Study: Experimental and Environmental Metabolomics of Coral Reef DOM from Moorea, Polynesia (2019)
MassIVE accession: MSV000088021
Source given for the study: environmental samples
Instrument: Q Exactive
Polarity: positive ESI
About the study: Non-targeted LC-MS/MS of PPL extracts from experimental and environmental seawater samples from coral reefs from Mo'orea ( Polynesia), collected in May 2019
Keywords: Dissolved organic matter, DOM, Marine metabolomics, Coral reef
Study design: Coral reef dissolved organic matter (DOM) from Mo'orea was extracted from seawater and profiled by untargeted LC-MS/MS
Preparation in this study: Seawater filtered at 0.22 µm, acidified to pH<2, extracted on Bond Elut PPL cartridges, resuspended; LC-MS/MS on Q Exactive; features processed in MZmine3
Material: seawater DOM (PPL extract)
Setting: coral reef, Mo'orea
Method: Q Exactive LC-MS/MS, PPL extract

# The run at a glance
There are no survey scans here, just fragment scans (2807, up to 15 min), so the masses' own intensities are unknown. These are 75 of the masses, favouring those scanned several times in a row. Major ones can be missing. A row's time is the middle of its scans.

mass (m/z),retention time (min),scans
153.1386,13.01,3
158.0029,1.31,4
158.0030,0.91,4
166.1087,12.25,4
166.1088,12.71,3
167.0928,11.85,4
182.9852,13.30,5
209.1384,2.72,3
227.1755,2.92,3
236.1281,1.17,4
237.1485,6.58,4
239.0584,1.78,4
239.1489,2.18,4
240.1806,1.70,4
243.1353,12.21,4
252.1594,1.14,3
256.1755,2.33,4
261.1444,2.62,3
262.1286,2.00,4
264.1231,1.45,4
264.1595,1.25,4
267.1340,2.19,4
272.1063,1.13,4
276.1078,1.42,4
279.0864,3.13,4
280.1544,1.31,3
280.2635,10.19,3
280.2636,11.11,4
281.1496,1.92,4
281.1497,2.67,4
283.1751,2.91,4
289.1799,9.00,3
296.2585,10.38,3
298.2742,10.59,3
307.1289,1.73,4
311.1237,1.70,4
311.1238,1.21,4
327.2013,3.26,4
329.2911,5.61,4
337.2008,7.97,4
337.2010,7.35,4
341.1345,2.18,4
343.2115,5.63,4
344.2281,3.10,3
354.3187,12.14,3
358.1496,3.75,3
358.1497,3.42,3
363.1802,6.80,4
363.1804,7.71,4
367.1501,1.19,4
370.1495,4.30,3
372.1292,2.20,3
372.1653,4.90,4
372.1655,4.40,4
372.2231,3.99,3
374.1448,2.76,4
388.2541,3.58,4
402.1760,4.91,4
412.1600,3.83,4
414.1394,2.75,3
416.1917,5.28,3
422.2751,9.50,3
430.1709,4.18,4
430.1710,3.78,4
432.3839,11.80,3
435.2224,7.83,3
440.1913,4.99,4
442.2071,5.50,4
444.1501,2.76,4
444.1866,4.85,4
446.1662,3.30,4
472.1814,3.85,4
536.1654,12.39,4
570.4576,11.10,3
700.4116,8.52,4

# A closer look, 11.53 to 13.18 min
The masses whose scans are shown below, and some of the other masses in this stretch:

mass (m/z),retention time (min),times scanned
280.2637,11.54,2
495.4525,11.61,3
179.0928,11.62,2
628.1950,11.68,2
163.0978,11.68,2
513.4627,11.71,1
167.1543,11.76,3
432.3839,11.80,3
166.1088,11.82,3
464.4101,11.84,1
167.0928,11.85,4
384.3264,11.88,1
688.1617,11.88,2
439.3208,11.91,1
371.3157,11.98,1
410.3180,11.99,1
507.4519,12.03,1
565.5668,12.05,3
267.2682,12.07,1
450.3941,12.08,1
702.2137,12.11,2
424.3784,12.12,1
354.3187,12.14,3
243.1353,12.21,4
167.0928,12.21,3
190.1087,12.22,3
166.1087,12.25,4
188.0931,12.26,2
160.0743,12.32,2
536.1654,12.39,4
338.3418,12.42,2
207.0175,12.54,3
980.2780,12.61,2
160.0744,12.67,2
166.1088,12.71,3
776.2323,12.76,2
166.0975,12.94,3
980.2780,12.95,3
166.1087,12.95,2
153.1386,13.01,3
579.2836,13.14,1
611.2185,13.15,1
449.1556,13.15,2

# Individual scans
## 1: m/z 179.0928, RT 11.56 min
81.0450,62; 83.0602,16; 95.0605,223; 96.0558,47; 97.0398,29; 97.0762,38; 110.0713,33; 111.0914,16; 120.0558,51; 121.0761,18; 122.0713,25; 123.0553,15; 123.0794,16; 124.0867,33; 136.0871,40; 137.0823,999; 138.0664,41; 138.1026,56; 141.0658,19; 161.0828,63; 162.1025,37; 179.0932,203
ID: Composition C8H11N4O+; not identified further. Confidence 0.99.
Annotated peaks:
179.0932: precursor
161.0828: C8H9N4+ (loss of H2O)
138.0664: C6H8N3O+ (loss of C2H3N)
137.0823: C6H9N4+ (loss of C2H2O)
120.0558: C6H6N3+ (loss of C2H5NO)
96.0558: C4H6N3+ (loss of C4H5NO)
95.0605: C5H7N2+ (loss of C3H4N2O)
81.0450: C4H5N2+ (loss of C4H6N2O)

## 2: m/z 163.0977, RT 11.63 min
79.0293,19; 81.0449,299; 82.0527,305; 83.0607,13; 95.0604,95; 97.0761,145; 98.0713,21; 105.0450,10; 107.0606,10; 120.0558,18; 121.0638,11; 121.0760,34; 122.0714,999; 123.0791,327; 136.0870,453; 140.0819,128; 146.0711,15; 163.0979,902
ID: Composition C8H11N4+; not identified further. Confidence 1.00.
Annotated peaks:
163.0979: precursor
136.0870: C7H10N3+ (loss of HCN)
123.0791: C6H9N3+•
122.0714: C6H8N3+ (loss of C2H3N)
97.0761: C5H9N2+ (loss of C3H2N2)
95.0604: C5H7N2+ (loss of C3H4N2)
81.0449: C4H5N2+ (loss of C4H6N2)

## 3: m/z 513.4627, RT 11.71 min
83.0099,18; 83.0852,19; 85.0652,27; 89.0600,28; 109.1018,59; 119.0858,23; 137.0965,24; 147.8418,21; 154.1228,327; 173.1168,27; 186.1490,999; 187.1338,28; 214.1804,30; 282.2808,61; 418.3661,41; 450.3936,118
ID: Best ion formula, uncertain: C30H61N2O4+. Confidence 0.85.
Annotated peaks:
450.3936: C28H52NO3+
186.1490: C10H20NO2+
154.1228: C9H16NO+
109.1018: C8H13+

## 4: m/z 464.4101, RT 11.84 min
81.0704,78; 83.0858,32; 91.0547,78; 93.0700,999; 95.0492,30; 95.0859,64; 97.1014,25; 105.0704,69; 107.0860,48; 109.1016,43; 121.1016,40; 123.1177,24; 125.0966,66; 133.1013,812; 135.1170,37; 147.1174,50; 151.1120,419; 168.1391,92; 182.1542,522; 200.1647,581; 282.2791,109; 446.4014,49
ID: Ion C29H54NO3+, likely [M+H]+ of C29H53NO3; structure open. Confidence 0.85.
Annotated peaks:
282.2791: C18H36NO+ (loss of C11H18O2)
200.1647: C11H22NO2+
182.1542: C11H20NO+
168.1391: C10H18NO+
151.1120: C10H15O+
147.1174: C11H15+
133.1013: C10H13+
125.0966: C8H13O+
109.1016: C8H13+
107.0860: C8H11+
105.0704: C8H9+
95.0859: C7H11+
93.0700: C7H9+
91.0547: C7H7+
81.0704: C6H9+

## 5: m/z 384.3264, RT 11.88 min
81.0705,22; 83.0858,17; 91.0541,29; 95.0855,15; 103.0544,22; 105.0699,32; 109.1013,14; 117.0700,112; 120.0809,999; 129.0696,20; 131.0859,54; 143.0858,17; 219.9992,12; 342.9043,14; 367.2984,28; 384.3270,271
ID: Composition C26H42NO+; not identified further. Confidence 0.99.
Annotated peaks:
384.3270: precursor
131.0859: C10H11+
120.0809: C8H10N+
117.0700: C9H9+

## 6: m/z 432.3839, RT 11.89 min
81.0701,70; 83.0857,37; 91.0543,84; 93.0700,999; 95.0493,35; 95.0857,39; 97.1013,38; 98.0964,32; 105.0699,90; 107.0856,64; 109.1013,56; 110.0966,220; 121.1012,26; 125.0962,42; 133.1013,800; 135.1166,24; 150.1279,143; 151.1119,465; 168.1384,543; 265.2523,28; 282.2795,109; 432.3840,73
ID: Ion C28H50NO2+, likely [M+H]+ of C28H49NO2; structure open. Confidence 0.77.
Annotated peaks:
432.3840: precursor
282.2795: C18H36NO+ (loss of C10H14O)
168.1384: C10H18NO+
151.1119: C10H15O+
150.1279: C10H16N+
133.1013: C10H13+
125.0962: C8H13O+
110.0966: C7H12N+
109.1013: C8H13+
107.0856: C8H11+
105.0699: C8H9+
93.0700: C7H9+
91.0543: C7H7+
81.0701: C6H9+

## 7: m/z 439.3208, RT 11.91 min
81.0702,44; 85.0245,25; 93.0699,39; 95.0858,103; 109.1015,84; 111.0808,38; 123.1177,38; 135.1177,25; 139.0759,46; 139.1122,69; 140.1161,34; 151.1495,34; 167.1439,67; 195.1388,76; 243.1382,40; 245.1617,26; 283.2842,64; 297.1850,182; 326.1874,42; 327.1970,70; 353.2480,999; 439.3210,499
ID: Composition C29H43O3+; not identified further. Confidence 0.97.
Annotated peaks:
439.3210: precursor
353.2480: C24H33O2+ (loss of C5H10O)
297.1850: C20H25O2+ (loss of C9H18O)
243.1382: C16H19O2+ (loss of C13H24O)
195.1388: C12H19O2+
167.1439: C11H19O+
139.1122: C9H15O+
139.0759: C8H11O2+
109.1015: C8H13+
95.0858: C7H11+
81.0702: C6H9+

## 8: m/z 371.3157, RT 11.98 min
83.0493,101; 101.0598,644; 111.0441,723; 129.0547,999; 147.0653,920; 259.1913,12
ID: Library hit: Di(2-ethylhexyl) adipate; C22H42O4; [M+H]+; CCCCC(CC)COC(=O)CCCCC(=O)OCC(CC)CCCC.
Annotated peaks:
259.1913: C14H27O4+ (*OC(=O)CCCCC(=O)OCC(CC)CCCC)
147.0653: C6H11O4+
129.0547: C6H9O3+
111.0441: C6H7O2+
101.0598: C5H9O2+
83.0493: C5H7O+

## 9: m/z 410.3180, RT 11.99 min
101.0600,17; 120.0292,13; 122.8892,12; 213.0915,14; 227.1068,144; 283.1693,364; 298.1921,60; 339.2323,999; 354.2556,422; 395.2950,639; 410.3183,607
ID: Losses from the precursor: C4H8 to 354.2556. Tentative formulas, best first: C24H45NO2P+, score 0.10.

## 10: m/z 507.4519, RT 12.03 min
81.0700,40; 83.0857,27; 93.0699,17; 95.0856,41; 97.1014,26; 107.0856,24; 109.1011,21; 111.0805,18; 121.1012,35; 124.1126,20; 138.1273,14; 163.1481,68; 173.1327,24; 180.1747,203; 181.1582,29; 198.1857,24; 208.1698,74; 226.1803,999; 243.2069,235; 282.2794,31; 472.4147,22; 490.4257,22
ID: Composition C31H59N2O3+; not identified further. Confidence 0.96.
Annotated peaks:
243.2069: C13H27N2O2+
226.1803: C13H24NO2+
208.1698: C13H22NO+
180.1747: C12H22N+
163.1481: C12H19+
95.0856: C7H11+
81.0700: C6H9+

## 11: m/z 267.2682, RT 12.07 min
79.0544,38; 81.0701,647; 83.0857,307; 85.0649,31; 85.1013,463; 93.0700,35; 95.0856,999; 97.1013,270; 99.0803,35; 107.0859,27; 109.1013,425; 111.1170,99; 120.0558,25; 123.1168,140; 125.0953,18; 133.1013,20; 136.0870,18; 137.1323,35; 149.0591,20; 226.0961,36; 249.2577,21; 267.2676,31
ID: Composition C18H35O+; not identified further. Confidence 1.00.
Structure candidates for C18H36O2 [M+H-H2O]+, most likely first:
stearic acid, CCCCCCCCCCCCCCCCCC(=O)O, p=0.10
something else, p=0.90
Annotated peaks:
267.2676: precursor
123.1168: C9H15+ (loss of C9H20O)
111.1170: C8H15+ (loss of C10H20O)
109.1013: C8H13+ (loss of C10H22O)
97.1013: C7H13+ (loss of C11H22O)
95.0856: C7H11+ (loss of C11H24O)
85.1013: C6H13+ (loss of C12H22O)
83.0857: C6H11+ (loss of C12H24O)
81.0701: C6H9+ (loss of C12H26O)

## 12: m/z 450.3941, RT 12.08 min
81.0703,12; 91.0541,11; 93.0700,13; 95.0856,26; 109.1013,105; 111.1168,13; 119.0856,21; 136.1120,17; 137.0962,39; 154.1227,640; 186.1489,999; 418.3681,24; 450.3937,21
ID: Composition C28H52NO3+; not identified further. Confidence 1.00.
Annotated peaks:
450.3937: precursor
186.1489: C10H20NO2+
154.1227: C9H16NO+
109.1013: C8H13+

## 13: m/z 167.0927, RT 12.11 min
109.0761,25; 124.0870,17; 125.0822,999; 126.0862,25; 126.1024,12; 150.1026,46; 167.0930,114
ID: Ion C7H11N4O+, likely [M+H]+ of C7H10N4O; structure open. Confidence 0.95. Class: Organonitrogen compounds.
Structure candidates for C7H10N4O [M+H]+, most likely first:
CC(=O)Nc1nc(C)nc(C)n1 (in silico), p=0.06
CC(=O)Nc1nnc(C)c(C)n1 (in silico), p=0.05
N-[6-(methylamino)pyrimidin-4-yl]acetamide, CNc1cc(NC(C)=O)ncn1, p=0.04
something else, p=0.85
Annotated peaks:
167.0930: precursor
125.0822: C5H9N4+ (loss of C2H2O)

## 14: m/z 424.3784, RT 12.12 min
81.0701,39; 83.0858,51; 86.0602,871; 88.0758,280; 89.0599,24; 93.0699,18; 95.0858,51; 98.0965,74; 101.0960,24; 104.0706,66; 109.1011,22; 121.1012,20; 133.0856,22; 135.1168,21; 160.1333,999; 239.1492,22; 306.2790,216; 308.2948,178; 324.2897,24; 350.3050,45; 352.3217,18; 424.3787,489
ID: Ion C26H50NO3+, likely [M+H]+ of C26H49NO3; structure open. Confidence 0.73.
Annotated peaks:
424.3787: precursor
350.3050: C22H40NO2+ (loss of C4H10O)
308.2948: C20H38NO+ (loss of C6H12O2)
306.2790: C20H36NO+ (loss of C6H14O2)
160.1333: C8H18NO2+
104.0706: C4H10NO2+
98.0965: C6H12N+
95.0858: C7H11+
88.0758: C4H10NO+
86.0602: C4H8NO+
83.0858: C6H11+

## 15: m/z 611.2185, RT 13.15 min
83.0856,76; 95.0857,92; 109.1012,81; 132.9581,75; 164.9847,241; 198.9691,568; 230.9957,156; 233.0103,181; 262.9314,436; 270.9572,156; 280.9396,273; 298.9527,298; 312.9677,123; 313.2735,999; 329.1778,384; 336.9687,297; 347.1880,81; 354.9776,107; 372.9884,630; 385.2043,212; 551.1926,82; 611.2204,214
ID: Fragments with one fitting formula: 109.1012 C8H13+, 95.0857 C7H11+, 83.0856 C6H11+.

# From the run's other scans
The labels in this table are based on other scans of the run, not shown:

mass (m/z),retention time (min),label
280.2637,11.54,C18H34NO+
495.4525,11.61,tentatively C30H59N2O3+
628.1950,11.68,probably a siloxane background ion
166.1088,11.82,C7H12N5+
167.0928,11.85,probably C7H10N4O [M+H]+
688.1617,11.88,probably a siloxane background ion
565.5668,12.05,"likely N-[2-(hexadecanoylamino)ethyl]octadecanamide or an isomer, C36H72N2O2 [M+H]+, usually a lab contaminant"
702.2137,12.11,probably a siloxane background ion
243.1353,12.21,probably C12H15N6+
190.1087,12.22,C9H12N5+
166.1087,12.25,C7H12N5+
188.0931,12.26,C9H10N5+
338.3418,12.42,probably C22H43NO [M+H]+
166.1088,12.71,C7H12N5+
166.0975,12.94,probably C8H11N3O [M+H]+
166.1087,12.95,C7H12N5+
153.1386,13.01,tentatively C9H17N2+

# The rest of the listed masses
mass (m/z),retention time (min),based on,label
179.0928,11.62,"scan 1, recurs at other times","C8H11N4O+ (perhaps background, or a peak's tail)"
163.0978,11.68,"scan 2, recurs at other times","C8H11N4+ (perhaps background, or a peak's tail)"
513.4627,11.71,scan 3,tentatively C30H61N2O4+
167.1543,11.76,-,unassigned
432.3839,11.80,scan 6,probably C28H49NO2 [M+H]+
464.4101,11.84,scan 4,probably C29H53NO3 [M+H]+
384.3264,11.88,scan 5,C26H42NO+
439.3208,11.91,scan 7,C29H43O3+
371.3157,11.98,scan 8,"putatively Di(2-ethylhexyl) adipate, C22H42O4 [M+H]+, usually a lab contaminant"
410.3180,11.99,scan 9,unassigned
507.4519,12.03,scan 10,C31H59N2O3+
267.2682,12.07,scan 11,C18H35O+
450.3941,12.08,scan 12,C28H52NO3+
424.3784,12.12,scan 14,probably C26H49NO3 [M+H]+
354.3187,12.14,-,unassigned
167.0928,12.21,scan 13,probably C7H10N4O [M+H]+
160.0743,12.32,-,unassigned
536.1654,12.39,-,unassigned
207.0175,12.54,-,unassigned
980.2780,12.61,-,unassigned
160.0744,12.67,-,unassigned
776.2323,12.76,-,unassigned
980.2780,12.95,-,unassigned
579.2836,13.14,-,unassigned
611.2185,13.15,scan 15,unassigned
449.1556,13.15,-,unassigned